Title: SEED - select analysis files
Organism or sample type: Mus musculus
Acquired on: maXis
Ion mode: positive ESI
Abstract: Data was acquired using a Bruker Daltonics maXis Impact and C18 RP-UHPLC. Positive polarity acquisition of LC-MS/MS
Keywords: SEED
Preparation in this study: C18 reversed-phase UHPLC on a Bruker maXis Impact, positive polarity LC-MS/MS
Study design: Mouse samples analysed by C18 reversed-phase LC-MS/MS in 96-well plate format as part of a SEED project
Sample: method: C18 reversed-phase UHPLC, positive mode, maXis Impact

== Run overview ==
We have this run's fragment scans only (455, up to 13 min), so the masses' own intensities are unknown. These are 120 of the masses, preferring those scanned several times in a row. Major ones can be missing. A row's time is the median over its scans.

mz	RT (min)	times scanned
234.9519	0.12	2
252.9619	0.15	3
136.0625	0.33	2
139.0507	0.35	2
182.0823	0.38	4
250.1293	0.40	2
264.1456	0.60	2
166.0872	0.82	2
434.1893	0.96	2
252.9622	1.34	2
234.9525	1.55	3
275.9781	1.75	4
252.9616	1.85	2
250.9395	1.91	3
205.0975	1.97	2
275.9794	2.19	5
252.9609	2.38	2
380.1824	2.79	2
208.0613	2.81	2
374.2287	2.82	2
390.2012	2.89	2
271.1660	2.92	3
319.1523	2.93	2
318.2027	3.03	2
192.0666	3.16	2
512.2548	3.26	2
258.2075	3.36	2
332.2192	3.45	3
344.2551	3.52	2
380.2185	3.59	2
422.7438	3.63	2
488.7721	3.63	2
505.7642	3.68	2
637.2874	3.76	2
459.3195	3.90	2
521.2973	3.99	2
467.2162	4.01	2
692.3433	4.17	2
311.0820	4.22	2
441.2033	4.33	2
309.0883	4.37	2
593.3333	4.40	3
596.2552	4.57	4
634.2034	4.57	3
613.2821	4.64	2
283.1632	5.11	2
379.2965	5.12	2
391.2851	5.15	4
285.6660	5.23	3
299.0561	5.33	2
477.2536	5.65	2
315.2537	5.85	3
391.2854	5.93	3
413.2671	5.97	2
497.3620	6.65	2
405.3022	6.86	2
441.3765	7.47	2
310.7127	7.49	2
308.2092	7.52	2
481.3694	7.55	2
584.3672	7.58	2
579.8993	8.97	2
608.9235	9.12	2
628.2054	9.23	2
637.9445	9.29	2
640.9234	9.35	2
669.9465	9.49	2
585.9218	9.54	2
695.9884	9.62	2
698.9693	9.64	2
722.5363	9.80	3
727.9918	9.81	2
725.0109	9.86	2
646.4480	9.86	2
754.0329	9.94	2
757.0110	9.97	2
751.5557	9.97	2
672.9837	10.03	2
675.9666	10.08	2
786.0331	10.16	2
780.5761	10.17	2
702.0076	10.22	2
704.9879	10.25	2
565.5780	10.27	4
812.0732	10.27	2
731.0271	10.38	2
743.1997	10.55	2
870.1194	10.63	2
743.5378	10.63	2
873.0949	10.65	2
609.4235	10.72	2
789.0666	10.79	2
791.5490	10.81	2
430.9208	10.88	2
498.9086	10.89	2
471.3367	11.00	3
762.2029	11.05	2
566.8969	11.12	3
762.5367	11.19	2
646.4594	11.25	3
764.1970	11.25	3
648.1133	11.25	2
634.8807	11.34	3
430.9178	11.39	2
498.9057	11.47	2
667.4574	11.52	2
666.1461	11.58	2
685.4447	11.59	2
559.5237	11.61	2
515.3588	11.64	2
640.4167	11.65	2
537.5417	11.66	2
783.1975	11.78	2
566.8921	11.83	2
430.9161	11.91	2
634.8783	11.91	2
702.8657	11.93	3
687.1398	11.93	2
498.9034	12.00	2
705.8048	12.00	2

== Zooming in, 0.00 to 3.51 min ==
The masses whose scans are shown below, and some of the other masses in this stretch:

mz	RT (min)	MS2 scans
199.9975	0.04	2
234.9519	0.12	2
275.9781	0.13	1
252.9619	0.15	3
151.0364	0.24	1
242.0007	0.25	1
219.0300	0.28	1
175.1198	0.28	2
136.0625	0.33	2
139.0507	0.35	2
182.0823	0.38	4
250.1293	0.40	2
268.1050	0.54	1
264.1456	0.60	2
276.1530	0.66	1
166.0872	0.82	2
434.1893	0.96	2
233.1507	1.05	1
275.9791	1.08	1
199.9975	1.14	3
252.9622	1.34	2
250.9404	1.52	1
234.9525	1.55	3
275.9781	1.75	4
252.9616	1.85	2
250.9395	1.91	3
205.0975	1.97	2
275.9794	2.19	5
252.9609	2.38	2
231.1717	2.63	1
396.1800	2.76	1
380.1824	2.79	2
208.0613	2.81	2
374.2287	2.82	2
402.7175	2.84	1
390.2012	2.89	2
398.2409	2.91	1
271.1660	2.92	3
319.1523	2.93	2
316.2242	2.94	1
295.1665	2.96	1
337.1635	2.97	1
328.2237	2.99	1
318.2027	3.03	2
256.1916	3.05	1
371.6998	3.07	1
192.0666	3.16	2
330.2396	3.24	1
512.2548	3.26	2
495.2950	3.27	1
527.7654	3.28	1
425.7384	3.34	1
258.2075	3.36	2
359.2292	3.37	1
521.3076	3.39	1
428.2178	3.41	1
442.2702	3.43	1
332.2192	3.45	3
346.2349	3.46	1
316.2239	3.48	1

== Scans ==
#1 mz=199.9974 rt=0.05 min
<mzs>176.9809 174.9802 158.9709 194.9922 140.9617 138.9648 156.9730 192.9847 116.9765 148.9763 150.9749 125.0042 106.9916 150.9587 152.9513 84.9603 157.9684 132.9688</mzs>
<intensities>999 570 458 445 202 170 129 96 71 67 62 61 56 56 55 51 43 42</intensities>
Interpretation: Likely inorganic or metal-containing ion.

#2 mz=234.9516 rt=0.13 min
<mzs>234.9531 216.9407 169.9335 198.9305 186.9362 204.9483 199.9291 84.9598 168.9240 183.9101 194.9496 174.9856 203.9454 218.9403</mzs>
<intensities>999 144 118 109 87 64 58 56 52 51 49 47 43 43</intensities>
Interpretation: Likely inorganic or metal-containing ion. This scan alone may not settle the call.

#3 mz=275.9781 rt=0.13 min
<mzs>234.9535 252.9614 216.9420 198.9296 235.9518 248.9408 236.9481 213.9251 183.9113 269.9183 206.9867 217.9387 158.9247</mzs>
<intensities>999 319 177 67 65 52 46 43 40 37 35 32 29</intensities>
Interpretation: Likely inorganic or metal-containing ion.

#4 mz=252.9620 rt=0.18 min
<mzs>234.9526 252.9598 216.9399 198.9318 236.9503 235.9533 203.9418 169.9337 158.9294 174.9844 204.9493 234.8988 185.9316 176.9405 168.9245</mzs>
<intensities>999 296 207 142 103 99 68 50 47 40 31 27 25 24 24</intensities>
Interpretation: Likely inorganic or metal-containing ion.

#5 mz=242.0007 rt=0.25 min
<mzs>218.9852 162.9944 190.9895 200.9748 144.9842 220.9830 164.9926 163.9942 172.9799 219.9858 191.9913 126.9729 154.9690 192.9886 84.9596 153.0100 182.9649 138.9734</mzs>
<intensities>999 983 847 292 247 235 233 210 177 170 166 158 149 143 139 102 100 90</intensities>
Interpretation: Likely inorganic or metal-containing ion.

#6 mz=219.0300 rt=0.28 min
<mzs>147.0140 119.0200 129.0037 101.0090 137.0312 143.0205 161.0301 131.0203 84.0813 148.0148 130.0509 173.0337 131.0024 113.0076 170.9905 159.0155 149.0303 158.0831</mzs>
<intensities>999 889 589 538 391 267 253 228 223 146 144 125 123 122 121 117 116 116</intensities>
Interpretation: Fragments with one fitting formula: 130.0509 C5H8NO3+. Formula: undetermined. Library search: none.

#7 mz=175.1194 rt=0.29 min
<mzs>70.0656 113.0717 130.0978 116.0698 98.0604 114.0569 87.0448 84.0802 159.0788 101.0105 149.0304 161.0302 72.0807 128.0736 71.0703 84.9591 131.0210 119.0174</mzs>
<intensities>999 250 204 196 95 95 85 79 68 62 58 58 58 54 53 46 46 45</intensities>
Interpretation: Likely Arginine, NC(N)=NCCCC(N)C(=O)O (C6H14N4O2, [M+H]+). Likely class: Carboxylic acids and derivatives.
Structure candidates for C6H14N4O2 [M+H]+, most likely first: Arginine, NC(N)=NCCCC(N)C(=O)O: 0.80 | something else: 0.20
Peak assignments: 70.0656: C4H8N+ | 72.0807: C4H10N+ | 84.0802: C5H10N+ loss of CH5N3O2 | 87.0448: C4H7O2+ loss of C2H8N4 | 98.0604: C5H8NO+ loss of CH7N3O | 113.0717: C5H9N2O+ loss of CH6N2O | 130.0978: C5H12N3O+ loss of CH3NO

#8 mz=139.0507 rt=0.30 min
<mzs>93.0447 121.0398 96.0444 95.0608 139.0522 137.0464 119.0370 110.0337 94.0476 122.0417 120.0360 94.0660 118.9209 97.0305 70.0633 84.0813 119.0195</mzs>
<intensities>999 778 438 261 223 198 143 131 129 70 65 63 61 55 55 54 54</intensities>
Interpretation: Likely Urocanic acid, O=C(O)C=Cc1cnc[nH]1 (C6H6N2O2, [M+H]+). Likely class: Azoles.
Structure candidates for C6H6N2O2 [M+H]+, most likely first: Urocanic acid, O=C(O)C=Cc1cnc[nH]1: 0.81 | 2-(1H-pyrimidin-6-ylidene)acetic acid, O=C(O)C=C1C=CN=CN1: 0.06 | something else: 0.13
Peak assignments: 93.0447: C5H5N2+ loss of CH2O2 | 95.0608: C5H7N2+ loss of CO2 | 96.0444: C5H6NO+ loss of HNCO | 121.0398: C6H5N2O+ loss of H2O

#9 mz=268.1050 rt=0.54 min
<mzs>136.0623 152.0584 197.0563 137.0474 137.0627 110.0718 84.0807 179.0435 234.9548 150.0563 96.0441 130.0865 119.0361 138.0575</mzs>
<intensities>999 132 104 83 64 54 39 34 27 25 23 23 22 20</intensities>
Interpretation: Tentatively Adenosine, Nc1ncnc2c1ncn2C1OC(CO)C(O)C1O (C10H13N5O4, [M+H]+). Likely class: Purine nucleosides.
Structure candidates for C10H13N5O4 [M+H]+, most likely first: Adenosine, Nc1ncnc2c1ncn2C1OC(CO)C(O)C1O: 0.66 | something else: 0.34
Peak assignments: 110.0718: C5H8N3+ | 136.0623: C5H6N5+ | 197.0563: C8H9N2O4+ loss of C2H5N3

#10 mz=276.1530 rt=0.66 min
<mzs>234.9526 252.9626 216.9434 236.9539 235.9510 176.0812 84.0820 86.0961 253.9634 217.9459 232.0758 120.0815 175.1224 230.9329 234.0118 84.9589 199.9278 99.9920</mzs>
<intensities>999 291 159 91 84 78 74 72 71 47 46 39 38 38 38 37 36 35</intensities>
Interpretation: Fragments with one fitting formula: 86.0961 C5H12N+, 84.0820 C5H10N+. Formula: undetermined. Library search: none.

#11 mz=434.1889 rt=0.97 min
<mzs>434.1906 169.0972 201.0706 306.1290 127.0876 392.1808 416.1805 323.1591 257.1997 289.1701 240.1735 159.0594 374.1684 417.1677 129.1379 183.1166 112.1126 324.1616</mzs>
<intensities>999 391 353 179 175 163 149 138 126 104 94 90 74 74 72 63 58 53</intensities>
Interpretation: C17H32N5O4S2+; most likely C17H31N5O4S2 as [M+H]+. No structure assigned. This scan alone may not settle the call.
Peak assignments: 112.1126: C7H14N+ | 127.0876: C6H11N2O+ | 159.0594: C6H11N2OS+ | 169.0972: C8H13N2O2+ | 183.1166: C14H15+ | 289.1701: C12H25N4O2S+ | 306.1290: C15H20N3O2S+ | 323.1591: C12H27N4O2S2+ | 374.1684: C15H28N5O2S2+ loss of C2H4O2 | 392.1808: C15H30N5O3S2+ loss of C2H2O | 416.1805: C17H30N5O3S2+ loss of H2O | 417.1677: C17H29N4O4S2+ loss of NH3 | 434.1906: precursor

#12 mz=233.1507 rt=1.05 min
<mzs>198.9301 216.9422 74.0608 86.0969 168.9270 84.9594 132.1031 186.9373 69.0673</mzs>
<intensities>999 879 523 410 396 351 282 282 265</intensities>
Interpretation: Tentative composition C10H21N2O4+. Some main peaks are unassigned, so the spectrum may be mixed.

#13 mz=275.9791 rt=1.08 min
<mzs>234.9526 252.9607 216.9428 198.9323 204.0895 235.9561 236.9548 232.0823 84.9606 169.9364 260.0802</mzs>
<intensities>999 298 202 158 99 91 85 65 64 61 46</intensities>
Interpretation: Likely inorganic or metal-containing ion.

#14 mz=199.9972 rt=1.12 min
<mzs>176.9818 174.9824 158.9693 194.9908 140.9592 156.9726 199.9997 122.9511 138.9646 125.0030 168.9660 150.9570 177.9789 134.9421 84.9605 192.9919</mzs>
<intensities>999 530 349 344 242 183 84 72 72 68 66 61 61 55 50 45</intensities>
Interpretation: Likely inorganic or metal-containing ion.

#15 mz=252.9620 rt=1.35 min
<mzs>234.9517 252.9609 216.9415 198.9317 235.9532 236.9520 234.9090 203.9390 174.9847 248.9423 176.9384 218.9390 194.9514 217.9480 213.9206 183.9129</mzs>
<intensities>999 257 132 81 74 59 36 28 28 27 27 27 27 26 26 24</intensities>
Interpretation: Likely inorganic or metal-containing ion.

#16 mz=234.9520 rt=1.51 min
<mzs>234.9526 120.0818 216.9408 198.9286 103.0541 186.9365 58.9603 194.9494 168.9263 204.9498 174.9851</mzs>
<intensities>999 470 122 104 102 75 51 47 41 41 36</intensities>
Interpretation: Likely inorganic or metal-containing ion. This scan alone may not settle the call.

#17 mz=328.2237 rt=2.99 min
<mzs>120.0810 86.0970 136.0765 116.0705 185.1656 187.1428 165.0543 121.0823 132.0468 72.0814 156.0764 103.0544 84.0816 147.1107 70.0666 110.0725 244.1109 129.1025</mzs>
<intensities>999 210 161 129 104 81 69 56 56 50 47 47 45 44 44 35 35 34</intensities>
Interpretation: C16H30N3O4+; most likely C16H29N3O4 as [M+H]+. No structure assigned.
Peak assignments: 70.0666: C4H8N+ | 72.0814: C4H10N+ | 84.0816: C5H10N+ | 86.0970: C5H12N+ | 103.0544: C8H7+ | 116.0705: C5H10NO2+ | 120.0810: C8H10N+ | 136.0765: C8H10NO+ | 156.0764: C6H10N3O2+ | 185.1656: C10H21N2O+

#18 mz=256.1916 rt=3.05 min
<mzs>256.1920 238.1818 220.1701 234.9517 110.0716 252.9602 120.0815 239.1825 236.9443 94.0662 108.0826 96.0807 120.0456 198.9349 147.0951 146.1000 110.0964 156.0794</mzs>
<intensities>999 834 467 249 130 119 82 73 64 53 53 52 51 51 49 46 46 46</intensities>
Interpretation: Tentative composition C14H26NO3+.
Peak assignments: 94.0662: C6H8N+ | 96.0807: C6H10N+ | 110.0964: C7H12N+ | 120.0456: C7H6NO+ | 120.0815: C8H10N+ | 220.1701: C14H22NO+ loss of 2 H2O | 238.1818: C14H24NO2+ loss of H2O | 256.1920: precursor

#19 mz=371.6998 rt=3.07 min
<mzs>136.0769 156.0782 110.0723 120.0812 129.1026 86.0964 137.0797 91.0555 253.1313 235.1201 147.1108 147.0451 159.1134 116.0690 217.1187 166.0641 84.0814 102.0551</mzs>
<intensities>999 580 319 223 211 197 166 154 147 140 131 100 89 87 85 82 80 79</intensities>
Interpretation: Fragments with one fitting formula: 136.0769 C8H10NO+, 120.0812 C8H10N+, 102.0551 C4H8NO2+, 91.0555 C7H7+, 86.0964 C5H12N+, 84.0814 C5H10N+. Often a marker: 136.0769 (tyrosine immonium), 120.0812 (phenylalanine immonium), 91.0555 (benzyl or tropylium); isomers are possible. Formula: undetermined. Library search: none.

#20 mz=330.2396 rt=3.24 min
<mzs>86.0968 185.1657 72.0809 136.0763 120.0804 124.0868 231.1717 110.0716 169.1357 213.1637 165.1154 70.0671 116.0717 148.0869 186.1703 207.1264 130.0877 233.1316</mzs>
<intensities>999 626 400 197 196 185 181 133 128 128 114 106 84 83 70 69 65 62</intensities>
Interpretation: C16H32N3O4+; most likely C16H31N3O4 as [M+H]+. No structure assigned.
Structure candidates for C16H31N3O4 [M+H]+, most likely first: Leu-Val-Val, CC(C)CC(N)C(=O)NC(C(=O)NC(C(=O)O)C(C)C)C(C)C: 0.11 | Ile-Val-Val, CCC(C)C(N)C(=O)NC(C(=O)NC(C(=O)O)C(C)C)C(C)C: 0.05 | Val-Ile-Val, CCC(C)C(NC(=O)C(N)C(C)C)C(=O)NC(C(=O)O)C(C)C: 0.05 | Val-Leu-Val, CC(C)CC(NC(=O)C(N)C(C)C)C(=O)NC(C(=O)O)C(C)C: 0.03 | something else: 0.76
Peak assignments: 72.0809: C4H10N+ | 86.0968: C5H12N+ | 110.0716: C5H8N3+ | 116.0717: C5H10NO2+ | 120.0804: C8H10N+ | 124.0868: C6H10N3+ | 130.0877: C6H12NO2+ | 136.0763: C8H10NO+ | 148.0869: C8H10N3+ | 165.1154: C10H15NO+• | 169.1357: C9H17N2O+ | 185.1657: C10H21N2O+ | 231.1717: C11H23N2O3+ loss of C5H9NO

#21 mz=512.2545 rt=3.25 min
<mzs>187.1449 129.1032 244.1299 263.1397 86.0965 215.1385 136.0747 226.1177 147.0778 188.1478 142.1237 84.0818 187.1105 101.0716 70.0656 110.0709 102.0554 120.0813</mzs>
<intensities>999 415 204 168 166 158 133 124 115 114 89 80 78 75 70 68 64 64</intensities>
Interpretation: Fragments with one fitting formula: 120.0813 C8H10N+, 102.0554 C4H8NO2+, 101.0716 C4H9N2O+, 86.0965 C5H12N+, 84.0818 C5H10N+, 70.0656 C4H8N+. Often a marker: 86.0965 (leucine or isoleucine immonium); isomers are possible. Formula: undetermined. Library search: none.

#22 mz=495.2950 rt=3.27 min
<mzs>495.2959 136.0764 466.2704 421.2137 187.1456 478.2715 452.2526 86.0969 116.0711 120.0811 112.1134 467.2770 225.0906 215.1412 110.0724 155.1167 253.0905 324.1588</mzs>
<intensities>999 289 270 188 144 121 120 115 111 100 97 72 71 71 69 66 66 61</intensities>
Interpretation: Tentative composition C28H39N4O4+.
Structure candidates for C28H38N4O4 [M+H]+, most likely first: O=C1CC2NCCCNCCCCN(CCCN1)C(=O)CCc1ccc(O)c(c1)Oc1ccc2cc1 (in silico): 0.15 | something else: 0.85
Peak assignments: 86.0969: C5H12N+ | 110.0724: C5H8N3+ | 112.1134: C7H14N+ | 116.0711: C5H10NO2+ | 120.0811: C8H10N+ | 136.0764: C8H10NO+ | 187.1456: C9H19N2O2+ | 215.1412: C10H19N2O3+ | 253.0905: C19H11N+• | 421.2137: C25H29N2O4+ loss of C3H10N2 | 466.2704: C27H36N3O4+ loss of CH3N | 467.2770: C27H37N3O4+• | 478.2715: C28H36N3O4+ loss of NH3 | 495.2959: precursor

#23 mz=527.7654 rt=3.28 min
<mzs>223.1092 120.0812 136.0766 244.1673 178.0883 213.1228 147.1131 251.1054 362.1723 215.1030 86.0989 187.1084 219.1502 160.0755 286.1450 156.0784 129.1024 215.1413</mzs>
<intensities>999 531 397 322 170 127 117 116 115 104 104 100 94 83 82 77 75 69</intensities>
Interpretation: Fragments with one fitting formula: 147.1131 C6H15N2O2+, 120.0812 C8H10N+. Often a marker: 120.0812 (phenylalanine immonium); isomers are possible. Formula: undetermined. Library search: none.

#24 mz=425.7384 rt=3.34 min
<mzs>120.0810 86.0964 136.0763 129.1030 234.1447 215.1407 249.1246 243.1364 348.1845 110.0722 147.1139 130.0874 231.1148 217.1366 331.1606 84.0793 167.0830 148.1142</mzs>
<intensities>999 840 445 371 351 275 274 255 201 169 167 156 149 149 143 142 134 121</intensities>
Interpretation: Fragments with one fitting formula: 130.0874 C6H12NO2+, 120.0810 C8H10N+, 86.0964 C5H12N+. Often a marker: 120.0810 (phenylalanine immonium), 86.0964 (leucine or isoleucine immonium); isomers are possible. Formula: undetermined. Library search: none.

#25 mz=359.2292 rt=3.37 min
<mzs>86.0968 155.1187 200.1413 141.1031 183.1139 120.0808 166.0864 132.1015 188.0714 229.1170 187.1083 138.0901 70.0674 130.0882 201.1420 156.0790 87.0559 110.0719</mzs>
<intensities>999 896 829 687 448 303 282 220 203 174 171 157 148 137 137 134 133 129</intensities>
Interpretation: [M+H]+ of C16H30N4O5; a weak lead is Asn-Ile-Leu, CCC(C)C(NC(=O)C(N)CC(N)=O)C(=O)NC(CC(C)C)C(=O)O or something close to it. Likely class: Polypeptides.
Peak assignments: 86.0968: C5H12N+ | 87.0559: C3H7N2O+ | 110.0719: C5H8N3+ | 120.0808: C8H10N+ | 138.0901: C6H10N4+• | 141.1031: C7H13N2O+ | 155.1187: C8H15N2O+ | 166.0864: C9H12NO2+ | 183.1139: C9H15N2O2+ | 187.1083: C8H15N2O3+ | 188.0714: C11H10NO2+ | 200.1413: C9H18N3O2+

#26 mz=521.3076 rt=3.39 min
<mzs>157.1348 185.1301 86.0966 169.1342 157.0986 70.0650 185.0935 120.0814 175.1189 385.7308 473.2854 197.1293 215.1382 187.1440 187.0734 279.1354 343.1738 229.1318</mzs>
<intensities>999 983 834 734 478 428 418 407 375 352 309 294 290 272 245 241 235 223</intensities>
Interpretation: Fragments with one fitting formula: 157.1348 C8H17N2O+, 120.0814 C8H10N+, 86.0966 C5H12N+, 70.0650 C4H8N+. Often a marker: 120.0814 (phenylalanine immonium), 86.0966 (leucine or isoleucine immonium), 70.0650 (proline immonium); isomers are possible. Formula: undetermined. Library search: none.

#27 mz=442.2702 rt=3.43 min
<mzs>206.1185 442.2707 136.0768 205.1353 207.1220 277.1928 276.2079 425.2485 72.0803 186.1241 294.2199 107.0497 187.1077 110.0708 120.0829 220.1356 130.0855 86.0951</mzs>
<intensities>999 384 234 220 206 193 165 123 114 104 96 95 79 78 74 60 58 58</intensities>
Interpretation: C25H36N3O4+; most likely C25H35N3O4 as [M+H]+. No structure assigned. Likely class: Phenols.
Structure candidates for C25H35N3O4 [M+H]+, most likely first: NCCCCN(CCCNC(=O)CCc1ccc(O)cc1)C(=O)CCc1ccc(O)cc1 (in silico): 0.11 | O=C(CCc1ccc(O)cc1)NCCCCNCCCNC(=O)CCc1ccc(O)cc1 (in silico): 0.05 | something else: 0.84
Peak assignments: 72.0803: C4H10N+ | 107.0497: C7H7O+ | 110.0708: C5H8N3+ | 136.0768: C8H10NO+ | 186.1241: C8H16N3O2+ | 187.1077: C8H15N2O3+ | 205.1353: C12H17N2O+ | 206.1185: C12H16NO2+ | 220.1356: C13H18NO2+ | 276.2079: C16H26N3O+ | 277.1928: C16H25N2O2+ | 294.2199: C16H28N3O2+ | 425.2485: C25H33N2O4+ loss of NH3 | 442.2707: precursor

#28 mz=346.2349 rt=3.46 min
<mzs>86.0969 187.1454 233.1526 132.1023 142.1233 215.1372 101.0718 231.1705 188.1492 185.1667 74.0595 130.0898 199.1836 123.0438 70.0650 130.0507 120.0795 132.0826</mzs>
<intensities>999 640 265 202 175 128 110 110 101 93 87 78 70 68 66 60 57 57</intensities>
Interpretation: [M+H]+ of C16H31N3O5; a weak lead is Thr-Leu-Ile, CCC(C)C(NC(=O)C(CC(C)C)NC(=O)C(N)C(C)O)C(=O)O or something close to it. Likely class: Polypeptides.
Peak assignments: 70.0650: C4H8N+ | 74.0595: C3H8NO+ | 86.0969: C5H12N+ | 101.0718: C4H9N2O+ | 123.0438: C7H7O2+ | 130.0507: C5H8NO3+ | 132.0826: C9H10N+ | 132.1023: C6H14NO2+ | 142.1233: C8H16NO+ | 185.1667: C10H21N2O+ | 187.1454: C9H19N2O2+ | 231.1705: C11H23N2O3+ | 233.1526: C13H19N3O+•

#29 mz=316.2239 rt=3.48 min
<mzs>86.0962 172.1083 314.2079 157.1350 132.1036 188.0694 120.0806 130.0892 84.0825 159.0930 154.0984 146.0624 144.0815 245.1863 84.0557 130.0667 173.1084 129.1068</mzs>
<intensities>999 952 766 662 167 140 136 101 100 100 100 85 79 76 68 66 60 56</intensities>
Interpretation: Tentative composition C15H30N3O4+. This scan alone may not settle the call.
Peak assignments: 84.0557: C3H6N3+ | 86.0962: C5H12N+ | 120.0806: C8H10N+ | 130.0667: C9H8N+ | 132.1036: C6H14NO2+ | 144.0815: C10H10N+ | 154.0984: C7H12N3O+ | 157.1350: C8H17N2O+ | 159.0930: C10H11N2+ | 172.1083: C7H14N3O2+ | 173.1084: C11H13N2+ | 245.1863: C12H25N2O3+ loss of C3H5NO

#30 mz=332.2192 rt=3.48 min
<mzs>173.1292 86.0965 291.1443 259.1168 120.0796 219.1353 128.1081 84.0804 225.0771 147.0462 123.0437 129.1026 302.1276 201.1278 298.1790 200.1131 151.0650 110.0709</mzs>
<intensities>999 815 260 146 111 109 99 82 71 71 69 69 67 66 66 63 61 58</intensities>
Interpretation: Tentative composition C15H30N3O5+.
Structure candidates for C15H29N3O5 [M+H]+, most likely first: Ser-Leu-Leu, CC(C)CC(NC(=O)C(CC(C)C)NC(=O)C(N)CO)C(=O)O: 0.13 | Ser-Ile-Ile, CCC(C)C(NC(=O)C(NC(=O)C(N)CO)C(C)CC)C(=O)O: 0.08 | Leu-Ile-Ser, CCC(C)C(NC(=O)C(N)CC(C)C)C(=O)NC(CO)C(=O)O: 0.05 | Leu-Ser-Leu, CC(C)CC(N)C(=O)NC(CO)C(=O)NC(CC(C)C)C(=O)O: 0.04 | Ile-Ile-Ser, CCC(C)C(N)C(=O)NC(C(=O)NC(CO)C(=O)O)C(C)CC: 0.04 | something else: 0.66
Peak assignments: 84.0804: C5H10N+ | 86.0965: C5H12N+ | 110.0709: C5H8N3+ | 123.0437: C7H7O2+ | 128.1081: C7H14NO+ | 129.1026: C6H13N2O+ | 173.1292: C8H17N2O2+ | 201.1278: C14H17O+ | 219.1353: C9H19N2O4+ | 298.1790: C14H24N3O4+

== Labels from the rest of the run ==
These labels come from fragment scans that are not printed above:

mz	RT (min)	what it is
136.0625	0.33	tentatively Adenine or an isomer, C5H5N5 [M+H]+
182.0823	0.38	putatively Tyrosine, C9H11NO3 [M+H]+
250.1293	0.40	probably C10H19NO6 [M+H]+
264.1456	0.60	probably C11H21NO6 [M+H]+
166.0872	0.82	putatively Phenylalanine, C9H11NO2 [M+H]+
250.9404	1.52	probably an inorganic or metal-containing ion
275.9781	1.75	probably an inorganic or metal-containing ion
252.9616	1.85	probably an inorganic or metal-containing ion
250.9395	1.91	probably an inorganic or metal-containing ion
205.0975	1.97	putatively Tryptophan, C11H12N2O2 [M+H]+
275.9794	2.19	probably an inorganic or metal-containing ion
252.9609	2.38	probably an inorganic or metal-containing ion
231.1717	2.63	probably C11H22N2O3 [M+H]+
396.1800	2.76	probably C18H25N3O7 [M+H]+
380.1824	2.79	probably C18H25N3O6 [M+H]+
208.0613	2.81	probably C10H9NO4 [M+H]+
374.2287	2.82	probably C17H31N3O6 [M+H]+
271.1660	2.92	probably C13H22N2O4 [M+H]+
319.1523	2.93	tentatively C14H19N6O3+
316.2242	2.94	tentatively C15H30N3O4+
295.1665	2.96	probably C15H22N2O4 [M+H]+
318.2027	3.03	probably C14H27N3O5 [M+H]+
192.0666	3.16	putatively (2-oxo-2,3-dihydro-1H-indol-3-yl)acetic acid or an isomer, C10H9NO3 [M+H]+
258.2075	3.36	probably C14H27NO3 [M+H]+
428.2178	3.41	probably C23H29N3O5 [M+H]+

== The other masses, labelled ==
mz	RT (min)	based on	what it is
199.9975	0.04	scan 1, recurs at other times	probably an inorganic or metal-containing ion (perhaps background, or a peak's tail)
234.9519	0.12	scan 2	probably an inorganic or metal-containing ion
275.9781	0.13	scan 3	probably an inorganic or metal-containing ion
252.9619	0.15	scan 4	probably an inorganic or metal-containing ion
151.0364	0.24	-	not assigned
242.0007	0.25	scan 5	probably an inorganic or metal-containing ion
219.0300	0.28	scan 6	not assigned
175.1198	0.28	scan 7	likely Arginine, C6H14N4O2 [M+H]+
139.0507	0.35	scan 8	likely Urocanic acid, C6H6N2O2 [M+H]+
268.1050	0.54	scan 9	tentatively Adenosine, C10H13N5O4 [M+H]+
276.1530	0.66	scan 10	not assigned
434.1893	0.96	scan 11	probably C17H31N5O4S2 [M+H]+
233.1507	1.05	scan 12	tentatively C10H21N2O4+ (the spectrum may be mixed)
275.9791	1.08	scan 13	probably an inorganic or metal-containing ion
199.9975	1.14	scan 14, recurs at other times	probably an inorganic or metal-containing ion (perhaps background, or a peak's tail)
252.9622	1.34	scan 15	probably an inorganic or metal-containing ion
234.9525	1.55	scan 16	probably an inorganic or metal-containing ion
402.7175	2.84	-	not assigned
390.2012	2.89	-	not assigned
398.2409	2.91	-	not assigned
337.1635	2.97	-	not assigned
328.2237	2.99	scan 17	probably C16H29N3O4 [M+H]+
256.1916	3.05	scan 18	tentatively C14H26NO3+
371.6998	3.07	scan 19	not assigned
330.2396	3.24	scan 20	probably C16H31N3O4 [M+H]+
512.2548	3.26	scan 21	not assigned
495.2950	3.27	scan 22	tentatively C28H39N4O4+
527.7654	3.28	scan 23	not assigned
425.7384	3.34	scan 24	not assigned
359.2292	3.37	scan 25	tentatively Asn-Ile-Leu or an isomer, C16H30N4O5 [M+H]+
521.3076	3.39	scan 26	not assigned
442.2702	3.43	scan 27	probably C25H35N3O4 [M+H]+
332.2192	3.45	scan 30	tentatively C15H30N3O5+
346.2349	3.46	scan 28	tentatively Thr-Leu-Ile or an isomer, C16H31N3O5 [M+H]+
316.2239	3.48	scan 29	tentatively C15H30N3O4+